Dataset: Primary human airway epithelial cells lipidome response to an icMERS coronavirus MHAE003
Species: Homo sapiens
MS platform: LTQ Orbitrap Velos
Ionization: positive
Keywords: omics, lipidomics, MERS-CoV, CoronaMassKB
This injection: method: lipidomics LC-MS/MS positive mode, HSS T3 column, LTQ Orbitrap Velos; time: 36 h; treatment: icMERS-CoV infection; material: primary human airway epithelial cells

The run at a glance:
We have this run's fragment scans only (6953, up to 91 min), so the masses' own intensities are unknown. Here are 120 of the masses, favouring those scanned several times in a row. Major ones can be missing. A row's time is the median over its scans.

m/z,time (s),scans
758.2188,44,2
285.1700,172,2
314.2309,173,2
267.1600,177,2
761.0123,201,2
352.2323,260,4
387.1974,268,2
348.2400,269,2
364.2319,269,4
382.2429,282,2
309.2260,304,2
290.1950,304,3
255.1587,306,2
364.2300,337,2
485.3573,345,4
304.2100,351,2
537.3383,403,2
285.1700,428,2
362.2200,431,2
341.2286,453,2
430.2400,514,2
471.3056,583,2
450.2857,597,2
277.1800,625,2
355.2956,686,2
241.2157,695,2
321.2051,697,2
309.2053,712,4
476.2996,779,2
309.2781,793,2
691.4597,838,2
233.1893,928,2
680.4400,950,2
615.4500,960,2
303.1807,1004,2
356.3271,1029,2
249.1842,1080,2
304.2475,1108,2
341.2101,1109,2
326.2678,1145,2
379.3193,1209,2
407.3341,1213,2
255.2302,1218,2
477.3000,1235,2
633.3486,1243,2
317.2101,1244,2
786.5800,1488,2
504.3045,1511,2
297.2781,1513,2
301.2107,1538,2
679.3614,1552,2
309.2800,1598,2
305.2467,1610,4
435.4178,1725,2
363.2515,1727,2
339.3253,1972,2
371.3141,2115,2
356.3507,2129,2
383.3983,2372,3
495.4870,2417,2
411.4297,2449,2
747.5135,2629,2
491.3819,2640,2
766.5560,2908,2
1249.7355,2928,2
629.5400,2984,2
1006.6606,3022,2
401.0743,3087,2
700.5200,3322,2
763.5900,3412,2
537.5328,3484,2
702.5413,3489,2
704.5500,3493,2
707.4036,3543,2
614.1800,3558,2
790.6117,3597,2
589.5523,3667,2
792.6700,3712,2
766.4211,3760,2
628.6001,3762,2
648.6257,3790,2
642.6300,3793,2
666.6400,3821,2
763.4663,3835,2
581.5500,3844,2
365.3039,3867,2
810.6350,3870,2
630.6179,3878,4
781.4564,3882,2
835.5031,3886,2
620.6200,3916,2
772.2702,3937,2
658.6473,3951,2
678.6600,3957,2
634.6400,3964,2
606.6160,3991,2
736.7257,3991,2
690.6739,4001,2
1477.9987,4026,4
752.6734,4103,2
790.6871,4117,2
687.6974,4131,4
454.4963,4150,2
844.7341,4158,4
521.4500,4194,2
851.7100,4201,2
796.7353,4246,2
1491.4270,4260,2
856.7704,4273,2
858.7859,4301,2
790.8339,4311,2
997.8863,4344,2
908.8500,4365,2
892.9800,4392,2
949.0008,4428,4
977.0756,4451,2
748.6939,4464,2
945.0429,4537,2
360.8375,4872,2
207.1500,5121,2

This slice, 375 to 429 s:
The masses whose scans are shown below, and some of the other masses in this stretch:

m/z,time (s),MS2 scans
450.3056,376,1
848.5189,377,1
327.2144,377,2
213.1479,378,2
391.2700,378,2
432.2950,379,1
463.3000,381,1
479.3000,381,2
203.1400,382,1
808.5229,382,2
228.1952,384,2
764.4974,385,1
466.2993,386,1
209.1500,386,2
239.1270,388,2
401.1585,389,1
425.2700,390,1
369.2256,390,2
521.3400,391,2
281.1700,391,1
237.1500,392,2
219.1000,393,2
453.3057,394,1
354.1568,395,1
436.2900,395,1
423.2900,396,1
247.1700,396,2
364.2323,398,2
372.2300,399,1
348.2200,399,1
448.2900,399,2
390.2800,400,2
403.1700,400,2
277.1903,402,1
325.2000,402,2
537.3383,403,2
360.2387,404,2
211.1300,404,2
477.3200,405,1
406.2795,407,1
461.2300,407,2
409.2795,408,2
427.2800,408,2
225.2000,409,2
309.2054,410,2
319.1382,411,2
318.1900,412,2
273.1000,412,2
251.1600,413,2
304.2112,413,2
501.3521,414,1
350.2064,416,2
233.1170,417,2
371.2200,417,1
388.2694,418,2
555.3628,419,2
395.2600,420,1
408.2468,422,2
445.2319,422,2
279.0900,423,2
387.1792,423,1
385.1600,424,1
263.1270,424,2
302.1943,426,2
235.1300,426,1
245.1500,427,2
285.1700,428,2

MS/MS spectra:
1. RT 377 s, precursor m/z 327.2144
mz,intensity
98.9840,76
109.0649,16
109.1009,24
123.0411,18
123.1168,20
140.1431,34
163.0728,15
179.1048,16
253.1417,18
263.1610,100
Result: Small ions: 140.1431 C9H18N+, 123.1168 C9H15+, 109.1009 C8H13+, 109.0649 C7H9O+. No confident formula. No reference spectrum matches.

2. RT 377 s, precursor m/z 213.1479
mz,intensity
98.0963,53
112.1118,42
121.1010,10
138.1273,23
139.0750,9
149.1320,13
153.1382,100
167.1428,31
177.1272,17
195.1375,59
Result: Ion C12H21O3+, likely [M+H]+ of C12H20O3; structure open.

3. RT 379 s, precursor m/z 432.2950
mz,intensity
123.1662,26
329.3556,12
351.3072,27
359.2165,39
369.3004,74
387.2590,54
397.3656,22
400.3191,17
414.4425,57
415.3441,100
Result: The ion is C23H38N5O3+. Another ion of the same compound would help confirm this. Some main peaks are unassigned, so the spectrum may be mixed.

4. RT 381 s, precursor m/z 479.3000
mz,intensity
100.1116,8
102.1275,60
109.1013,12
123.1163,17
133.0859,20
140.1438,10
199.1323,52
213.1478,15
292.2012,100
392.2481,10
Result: Small ions: 140.1438 C9H18N+, 133.0859 C6H13O3+, 123.1163 C9H15+, 109.1013 C8H13+, 102.1275 C6H16N+, 100.1116 C6H14N+. No confident formula. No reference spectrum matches.

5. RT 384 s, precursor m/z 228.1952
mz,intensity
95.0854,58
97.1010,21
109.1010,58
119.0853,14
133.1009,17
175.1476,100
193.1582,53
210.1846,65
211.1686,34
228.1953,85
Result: The ion is C13H26NO2+. Confidence 1.00. Likely class: Fatty Acyls.
Peaks: 228.1953 = precursor | 211.1686 = C13H23O2+ loss of NH3 | 210.1846 = C13H24NO+ loss of H2O | 193.1582 = C13H21O+ loss of H2O + NH3 | 175.1476 = C13H19+ loss of 2 H2O + NH3 | 133.1009 = C10H13+ | 119.0853 = C9H11+ | 109.1010 = C8H13+ | 97.1010 = C7H13+ | 95.0854 = C7H11+

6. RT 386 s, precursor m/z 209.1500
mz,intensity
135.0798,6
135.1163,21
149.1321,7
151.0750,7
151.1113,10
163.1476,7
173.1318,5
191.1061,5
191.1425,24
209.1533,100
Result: The ion is C13H21O2+. Confidence 0.92.
Peaks: 209.1533 = precursor | 191.1425 = C13H19O+ loss of H2O | 173.1318 = C13H17+ loss of 2 H2O | 163.1476 = C12H19+ loss of CH2O2 | 151.1113 = C10H15O+ loss of C3H6O | 151.0750 = C9H11O2+ loss of C4H10 | 149.1321 = C11H17+ loss of C2H4O2 | 135.1163 = C10H15+ loss of C3H6O2 | 135.0798 = C9H11O+ loss of C4H10O

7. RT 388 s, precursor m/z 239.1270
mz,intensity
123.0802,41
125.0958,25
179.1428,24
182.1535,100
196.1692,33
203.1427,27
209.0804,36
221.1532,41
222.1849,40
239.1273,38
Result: Ion formula probably C13H19O4+.

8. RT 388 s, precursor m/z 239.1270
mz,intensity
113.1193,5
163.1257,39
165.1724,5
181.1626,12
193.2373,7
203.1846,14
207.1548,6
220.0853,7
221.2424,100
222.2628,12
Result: Ion formula probably C13H19O4+. Another ion of the same compound would help confirm this. Some main peaks are unassigned, so the spectrum may be mixed.

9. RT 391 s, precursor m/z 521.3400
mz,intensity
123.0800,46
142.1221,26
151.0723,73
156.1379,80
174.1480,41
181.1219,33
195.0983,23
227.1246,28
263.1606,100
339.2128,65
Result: Small ions: 156.1379 C9H18NO+. No confident formula. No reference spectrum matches.

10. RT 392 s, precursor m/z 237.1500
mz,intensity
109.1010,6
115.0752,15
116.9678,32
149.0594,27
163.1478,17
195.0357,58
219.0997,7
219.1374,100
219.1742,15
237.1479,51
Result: Small ions: 163.1478 C12H19+, 115.0752 C6H11O2+, 109.1010 C8H13+. No confident formula. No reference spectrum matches.

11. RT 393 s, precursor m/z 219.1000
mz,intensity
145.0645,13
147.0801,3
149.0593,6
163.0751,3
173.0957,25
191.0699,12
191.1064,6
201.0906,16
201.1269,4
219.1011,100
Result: The ion is C13H15O3+. Confidence 1.00.
Peaks: 219.1011 = precursor | 201.0906 = C13H13O2+ loss of H2O | 191.1064 = C12H15O2+ loss of CO | 191.0699 = C11H11O3+ loss of C2H4 | 173.0957 = C12H13O+ loss of CH2O2 | 163.0751 = C10H11O2+ loss of C3H4O | 149.0593 = C9H9O2+ loss of C4H6O | 147.0801 = C10H11O+ loss of C3H4O2 | 145.0645 = C10H9O+ loss of C3H6O2

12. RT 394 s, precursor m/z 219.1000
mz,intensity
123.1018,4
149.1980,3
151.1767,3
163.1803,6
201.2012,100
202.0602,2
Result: The ion is C13H15O3+. This scan alone may not settle the call. Some main peaks are unassigned, so the spectrum may be mixed.

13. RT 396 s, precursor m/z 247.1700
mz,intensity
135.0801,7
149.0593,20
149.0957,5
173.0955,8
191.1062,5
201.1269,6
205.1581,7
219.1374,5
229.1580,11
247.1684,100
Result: Ion C16H23O2+, likely [M+H]+ of C16H22O2; structure open. Confidence 0.76.
Peaks: 247.1684 = precursor | 229.1580 = C16H21O+ loss of H2O | 219.1374 = C14H19O2+ loss of C2H4 | 205.1581 = C14H21O+ loss of C2H2O | 201.1269 = C14H17O+ loss of C2H6O | 191.1062 = C12H15O2+ loss of C4H8 | 173.0955 = C12H13O+ loss of C4H10O | 149.0957 = C10H13O+ loss of C6H10O | 149.0593 = C9H9O2+ loss of C7H14 | 135.0801 = C9H11O+

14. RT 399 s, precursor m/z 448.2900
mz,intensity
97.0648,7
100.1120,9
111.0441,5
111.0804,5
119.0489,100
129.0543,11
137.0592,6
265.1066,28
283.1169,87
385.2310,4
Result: Small ions: 129.0543 C6H9O3+, 111.0804 C7H11O+, 100.1120 C6H14N+, 97.0648 C6H9O+. No confident formula. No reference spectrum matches.

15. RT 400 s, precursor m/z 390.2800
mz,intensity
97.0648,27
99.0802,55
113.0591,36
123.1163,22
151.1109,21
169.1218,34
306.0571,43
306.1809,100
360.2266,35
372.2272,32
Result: Small ions: 123.1163 C9H15+, 99.0802 C6H11O+, 97.0648 C6H9O+. No confident formula. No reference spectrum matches.

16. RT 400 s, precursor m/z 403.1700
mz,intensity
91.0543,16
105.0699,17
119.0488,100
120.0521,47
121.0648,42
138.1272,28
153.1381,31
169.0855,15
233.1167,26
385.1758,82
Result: Small ions: 153.1381 C9H17N2+, 138.1272 C9H16N+, 121.0648 C8H9O+, 105.0699 C8H9+, 91.0543 C7H7+. No confident formula. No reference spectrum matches.

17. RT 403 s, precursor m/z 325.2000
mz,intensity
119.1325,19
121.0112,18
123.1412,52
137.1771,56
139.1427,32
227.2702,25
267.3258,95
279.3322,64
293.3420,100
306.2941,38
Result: The ion is C18H29O5+. This scan alone may not settle the call. Some main peaks are unassigned, so the spectrum may be mixed.

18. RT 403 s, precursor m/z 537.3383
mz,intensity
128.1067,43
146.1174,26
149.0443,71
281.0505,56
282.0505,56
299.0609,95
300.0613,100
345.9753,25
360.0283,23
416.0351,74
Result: Small ions: 146.1174 C7H16NO2+, 128.1067 C7H14NO+. No confident formula. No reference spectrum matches.

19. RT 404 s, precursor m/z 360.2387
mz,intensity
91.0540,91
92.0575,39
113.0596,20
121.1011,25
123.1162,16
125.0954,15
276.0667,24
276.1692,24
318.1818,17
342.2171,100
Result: Small ions: 123.1162 C9H15+, 121.1011 C9H13+, 113.0596 C6H9O2+, 91.0540 C7H7+. No confident formula. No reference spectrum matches.

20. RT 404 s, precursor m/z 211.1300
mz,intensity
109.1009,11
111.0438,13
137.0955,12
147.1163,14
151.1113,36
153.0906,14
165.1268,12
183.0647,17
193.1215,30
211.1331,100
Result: The ion is C12H19O3+. Confidence 0.92.
Peaks: 211.1331 = precursor | 193.1215 = C12H17O2+ loss of H2O | 165.1268 = C11H17O+ loss of CH2O2 | 153.0906 = C9H13O2+ loss of C3H6O | 151.1113 = C10H15O+ loss of C2H4O2 | 147.1163 = C11H15+ loss of CH2O2 + H2O | 137.0955 = C9H13O+ loss of C3H6O2 | 111.0438 = C6H7O2+ | 109.1009 = C8H13+

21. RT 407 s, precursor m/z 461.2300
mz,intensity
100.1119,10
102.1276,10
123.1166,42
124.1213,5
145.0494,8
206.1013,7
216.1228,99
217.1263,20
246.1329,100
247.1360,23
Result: Small ions: 123.1166 C9H15+, 102.1276 C6H16N+, 100.1119 C6H14N+. No confident formula. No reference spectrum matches.

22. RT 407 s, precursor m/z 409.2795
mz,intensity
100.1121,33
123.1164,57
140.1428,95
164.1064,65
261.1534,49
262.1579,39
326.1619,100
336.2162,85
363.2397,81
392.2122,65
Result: Neutral losses: C2H6O to 363.2397. Small ions: 140.1428 C9H18N+, 123.1164 C9H15+, 100.1121 C6H14N+. No confident formula. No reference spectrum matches.

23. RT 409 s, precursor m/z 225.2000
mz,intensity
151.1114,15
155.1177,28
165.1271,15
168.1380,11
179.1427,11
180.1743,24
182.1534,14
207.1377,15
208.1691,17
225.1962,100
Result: No confident formula. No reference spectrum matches.

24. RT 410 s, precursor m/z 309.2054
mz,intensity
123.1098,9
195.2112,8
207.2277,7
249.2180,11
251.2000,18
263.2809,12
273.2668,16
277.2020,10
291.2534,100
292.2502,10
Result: Ion formula probably C18H29O4+. This scan alone may not settle the call. Some main peaks are unassigned, so the spectrum may be mixed.

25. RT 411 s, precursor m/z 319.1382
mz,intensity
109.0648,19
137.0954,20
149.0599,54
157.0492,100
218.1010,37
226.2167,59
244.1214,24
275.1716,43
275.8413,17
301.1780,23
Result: [M+H]+ of C14H22O8, probably Acetyltriethyl citrate, CCOC(=O)CC(CC(=O)OCC)(OC(C)=O)C(=O)OCC.

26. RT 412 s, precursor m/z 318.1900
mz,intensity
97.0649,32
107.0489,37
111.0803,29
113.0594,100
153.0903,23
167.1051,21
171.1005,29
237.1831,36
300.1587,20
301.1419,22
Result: Small ions: 113.0594 C6H9O2+, 111.0803 C7H11O+, 107.0489 C7H7O+, 97.0649 C6H9O+. No confident formula. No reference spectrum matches.

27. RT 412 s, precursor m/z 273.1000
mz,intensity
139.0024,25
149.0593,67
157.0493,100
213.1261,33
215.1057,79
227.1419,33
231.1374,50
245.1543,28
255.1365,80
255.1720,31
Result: Probably not a sample metabolite as such: calcium adduct ion, CaC11H21O5+. Confidence 0.51.

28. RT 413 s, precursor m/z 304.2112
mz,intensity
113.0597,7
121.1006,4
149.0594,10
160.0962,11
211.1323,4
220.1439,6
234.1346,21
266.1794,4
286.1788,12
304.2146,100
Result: Small ions: 113.0597 C6H9O2+. No confident formula. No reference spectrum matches.

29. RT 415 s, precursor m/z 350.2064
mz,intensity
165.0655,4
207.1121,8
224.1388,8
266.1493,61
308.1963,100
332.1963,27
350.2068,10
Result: Ion C18H28N3O4+; neutral C18H27N3O4, RDBE 7; structure open.
Peaks: 350.2068 = precursor | 332.1963 = C18H26N3O3+ loss of H2O | 308.1963 = C16H26N3O3+ loss of C2H2O | 266.1493 = C13H20N3O3+ loss of C5H8O | 224.1388 = C11H18N3O2+ | 207.1121 = C11H15N2O2+

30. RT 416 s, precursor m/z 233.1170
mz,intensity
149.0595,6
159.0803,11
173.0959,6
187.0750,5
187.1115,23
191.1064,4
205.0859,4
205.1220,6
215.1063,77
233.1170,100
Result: The ion is C14H17O3+. Confidence 0.99.
Peaks: 233.1170 = precursor | 215.1063 = C14H15O2+ loss of H2O | 205.1220 = C13H17O2+ loss of CO | 205.0859 = C12H13O3+ loss of C2H4 | 191.1064 = C12H15O2+ loss of C2H2O | 187.1115 = C13H15O+ loss of CH2O2 | 187.0750 = C12H11O2+ loss of C2H6O | 173.0959 = C12H13O+ loss of C2H4O2 | 159.0803 = C11H11O+ loss of C3H6O2 | 149.0595 = C9H9O2+ loss of C5H8O

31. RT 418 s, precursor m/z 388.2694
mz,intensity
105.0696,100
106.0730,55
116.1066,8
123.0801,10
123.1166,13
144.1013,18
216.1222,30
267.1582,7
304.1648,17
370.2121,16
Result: Small ions: 123.1166 C9H15+, 123.0801 C8H11O+, 116.1066 C6H14NO+, 105.0696 C8H9+. No confident formula. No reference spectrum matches.

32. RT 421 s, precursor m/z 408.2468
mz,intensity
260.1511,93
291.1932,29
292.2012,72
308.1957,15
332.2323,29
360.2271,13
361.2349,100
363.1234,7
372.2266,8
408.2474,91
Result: Ranked ion formulas (unconfirmed): C21H34N3O5+, score 0.81. If right, neutral C21H33N3O5, [M+H]+. If C21H34N3O5+: fragments: 372.2266 C21H30N3O3+, 360.2271 C20H30N3O3+, 332.2323 C19H30N3O2+, 308.1957 C16H26N3O3+, 292.2012 C16H26N3O2+. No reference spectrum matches.

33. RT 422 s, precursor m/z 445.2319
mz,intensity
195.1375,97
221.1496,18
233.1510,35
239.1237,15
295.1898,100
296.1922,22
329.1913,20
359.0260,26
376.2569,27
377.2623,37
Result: No confident formula. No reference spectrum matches.

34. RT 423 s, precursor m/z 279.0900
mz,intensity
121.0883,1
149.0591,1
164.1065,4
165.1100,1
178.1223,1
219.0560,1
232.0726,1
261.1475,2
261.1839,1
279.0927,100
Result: Probably not a sample metabolite as such: calcium adduct ion, CaC10H22NO3Cl+. Confidence 0.51.

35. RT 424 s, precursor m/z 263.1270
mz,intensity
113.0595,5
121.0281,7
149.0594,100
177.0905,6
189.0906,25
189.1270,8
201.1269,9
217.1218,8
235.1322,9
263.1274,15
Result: The ion is C15H19O4+. Confidence 1.00.
Peaks: 263.1274 = precursor | 235.1322 = C14H19O3+ loss of CO | 217.1218 = C14H17O2+ loss of CH2O2 | 201.1269 = C14H17O+ loss of CH2O3 | 189.1270 = C13H17O+ loss of C2H2O3 | 189.0906 = C12H13O2+ loss of C3H6O2 | 177.0905 = C11H13O2+ loss of C4H6O2 | 149.0594 = C9H9O2+ | 121.0281 = C7H5O2+ | 113.0595 = C6H9O2+

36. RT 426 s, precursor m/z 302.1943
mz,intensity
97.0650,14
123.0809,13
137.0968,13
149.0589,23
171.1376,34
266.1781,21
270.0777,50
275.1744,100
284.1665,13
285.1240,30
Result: Small ions: 171.1376 C10H19O2+, 97.0650 C6H9O+. No confident formula. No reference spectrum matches.

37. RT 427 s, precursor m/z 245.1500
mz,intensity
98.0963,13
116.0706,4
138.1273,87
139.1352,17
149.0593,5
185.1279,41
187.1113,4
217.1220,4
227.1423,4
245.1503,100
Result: Ion C11H21N2O4+, likely [M+H]+ of C11H20N2O4; structure open. Confidence 0.81.
Peaks: 245.1503 = precursor | 185.1279 = C9H17N2O2+ loss of C2H4O2 | 149.0593 = C9H9O2+ | 138.1273 = C9H16N+ | 116.0706 = C5H10NO2+ | 98.0963 = C6H12N+

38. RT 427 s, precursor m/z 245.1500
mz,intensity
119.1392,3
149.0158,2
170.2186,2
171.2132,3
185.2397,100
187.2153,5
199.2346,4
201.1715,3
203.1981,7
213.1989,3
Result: The ion is C14H22NaO2+. Another ion of the same compound would help confirm this. Some main peaks are unassigned, so the spectrum may be mixed.

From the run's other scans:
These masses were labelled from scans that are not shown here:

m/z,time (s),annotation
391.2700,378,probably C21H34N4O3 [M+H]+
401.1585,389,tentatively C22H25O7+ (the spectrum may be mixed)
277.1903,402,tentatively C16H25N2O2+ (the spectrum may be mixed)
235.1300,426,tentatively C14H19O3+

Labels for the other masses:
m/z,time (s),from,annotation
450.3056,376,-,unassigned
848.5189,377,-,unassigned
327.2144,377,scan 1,unassigned
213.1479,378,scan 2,probably C12H20O3 [M+H]+
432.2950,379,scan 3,probably C23H38N5O3+ (the spectrum may be mixed)
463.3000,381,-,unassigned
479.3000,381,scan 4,unassigned
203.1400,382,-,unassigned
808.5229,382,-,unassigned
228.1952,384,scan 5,C13H26NO2+
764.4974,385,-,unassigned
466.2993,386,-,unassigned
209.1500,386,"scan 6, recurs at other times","C13H21O2+ (perhaps background, or a peak's tail)"
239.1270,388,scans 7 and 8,tentatively C13H19O4+
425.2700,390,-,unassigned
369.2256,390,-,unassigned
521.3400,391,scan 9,unassigned
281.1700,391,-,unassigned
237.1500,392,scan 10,unassigned
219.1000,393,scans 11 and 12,C13H15O3+
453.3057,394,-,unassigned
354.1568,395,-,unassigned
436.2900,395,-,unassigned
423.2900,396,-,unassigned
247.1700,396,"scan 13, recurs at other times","probably C16H22O2 [M+H]+ (perhaps background, or a peak's tail)"
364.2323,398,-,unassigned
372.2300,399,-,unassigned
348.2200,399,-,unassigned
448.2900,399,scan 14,unassigned
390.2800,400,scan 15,unassigned
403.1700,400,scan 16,unassigned
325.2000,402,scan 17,probably C18H29O5+ (the spectrum may be mixed)
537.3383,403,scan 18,unassigned
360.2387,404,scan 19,unassigned
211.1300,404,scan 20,C12H19O3+
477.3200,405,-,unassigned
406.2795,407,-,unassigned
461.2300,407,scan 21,unassigned
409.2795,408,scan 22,unassigned
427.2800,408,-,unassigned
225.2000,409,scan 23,unassigned
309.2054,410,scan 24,tentatively C18H29O4+ (the spectrum may be mixed)
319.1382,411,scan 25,"likely Acetyltriethyl citrate, C14H22O8 [M+H]+, usually a lab contaminant"
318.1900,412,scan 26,unassigned
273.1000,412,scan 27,probably a calcium adduct ion
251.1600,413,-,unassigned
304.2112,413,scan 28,unassigned
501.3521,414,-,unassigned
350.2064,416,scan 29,C18H28N3O4+
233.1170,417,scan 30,C14H17O3+
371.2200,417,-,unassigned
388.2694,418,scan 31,unassigned
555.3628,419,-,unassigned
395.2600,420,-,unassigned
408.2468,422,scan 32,unassigned
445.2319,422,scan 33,unassigned
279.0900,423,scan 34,probably a calcium adduct ion
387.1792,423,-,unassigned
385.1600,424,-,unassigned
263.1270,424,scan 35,C15H19O4+
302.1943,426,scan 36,unassigned
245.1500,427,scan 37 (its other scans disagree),probably C11H20N2O4 [M+H]+
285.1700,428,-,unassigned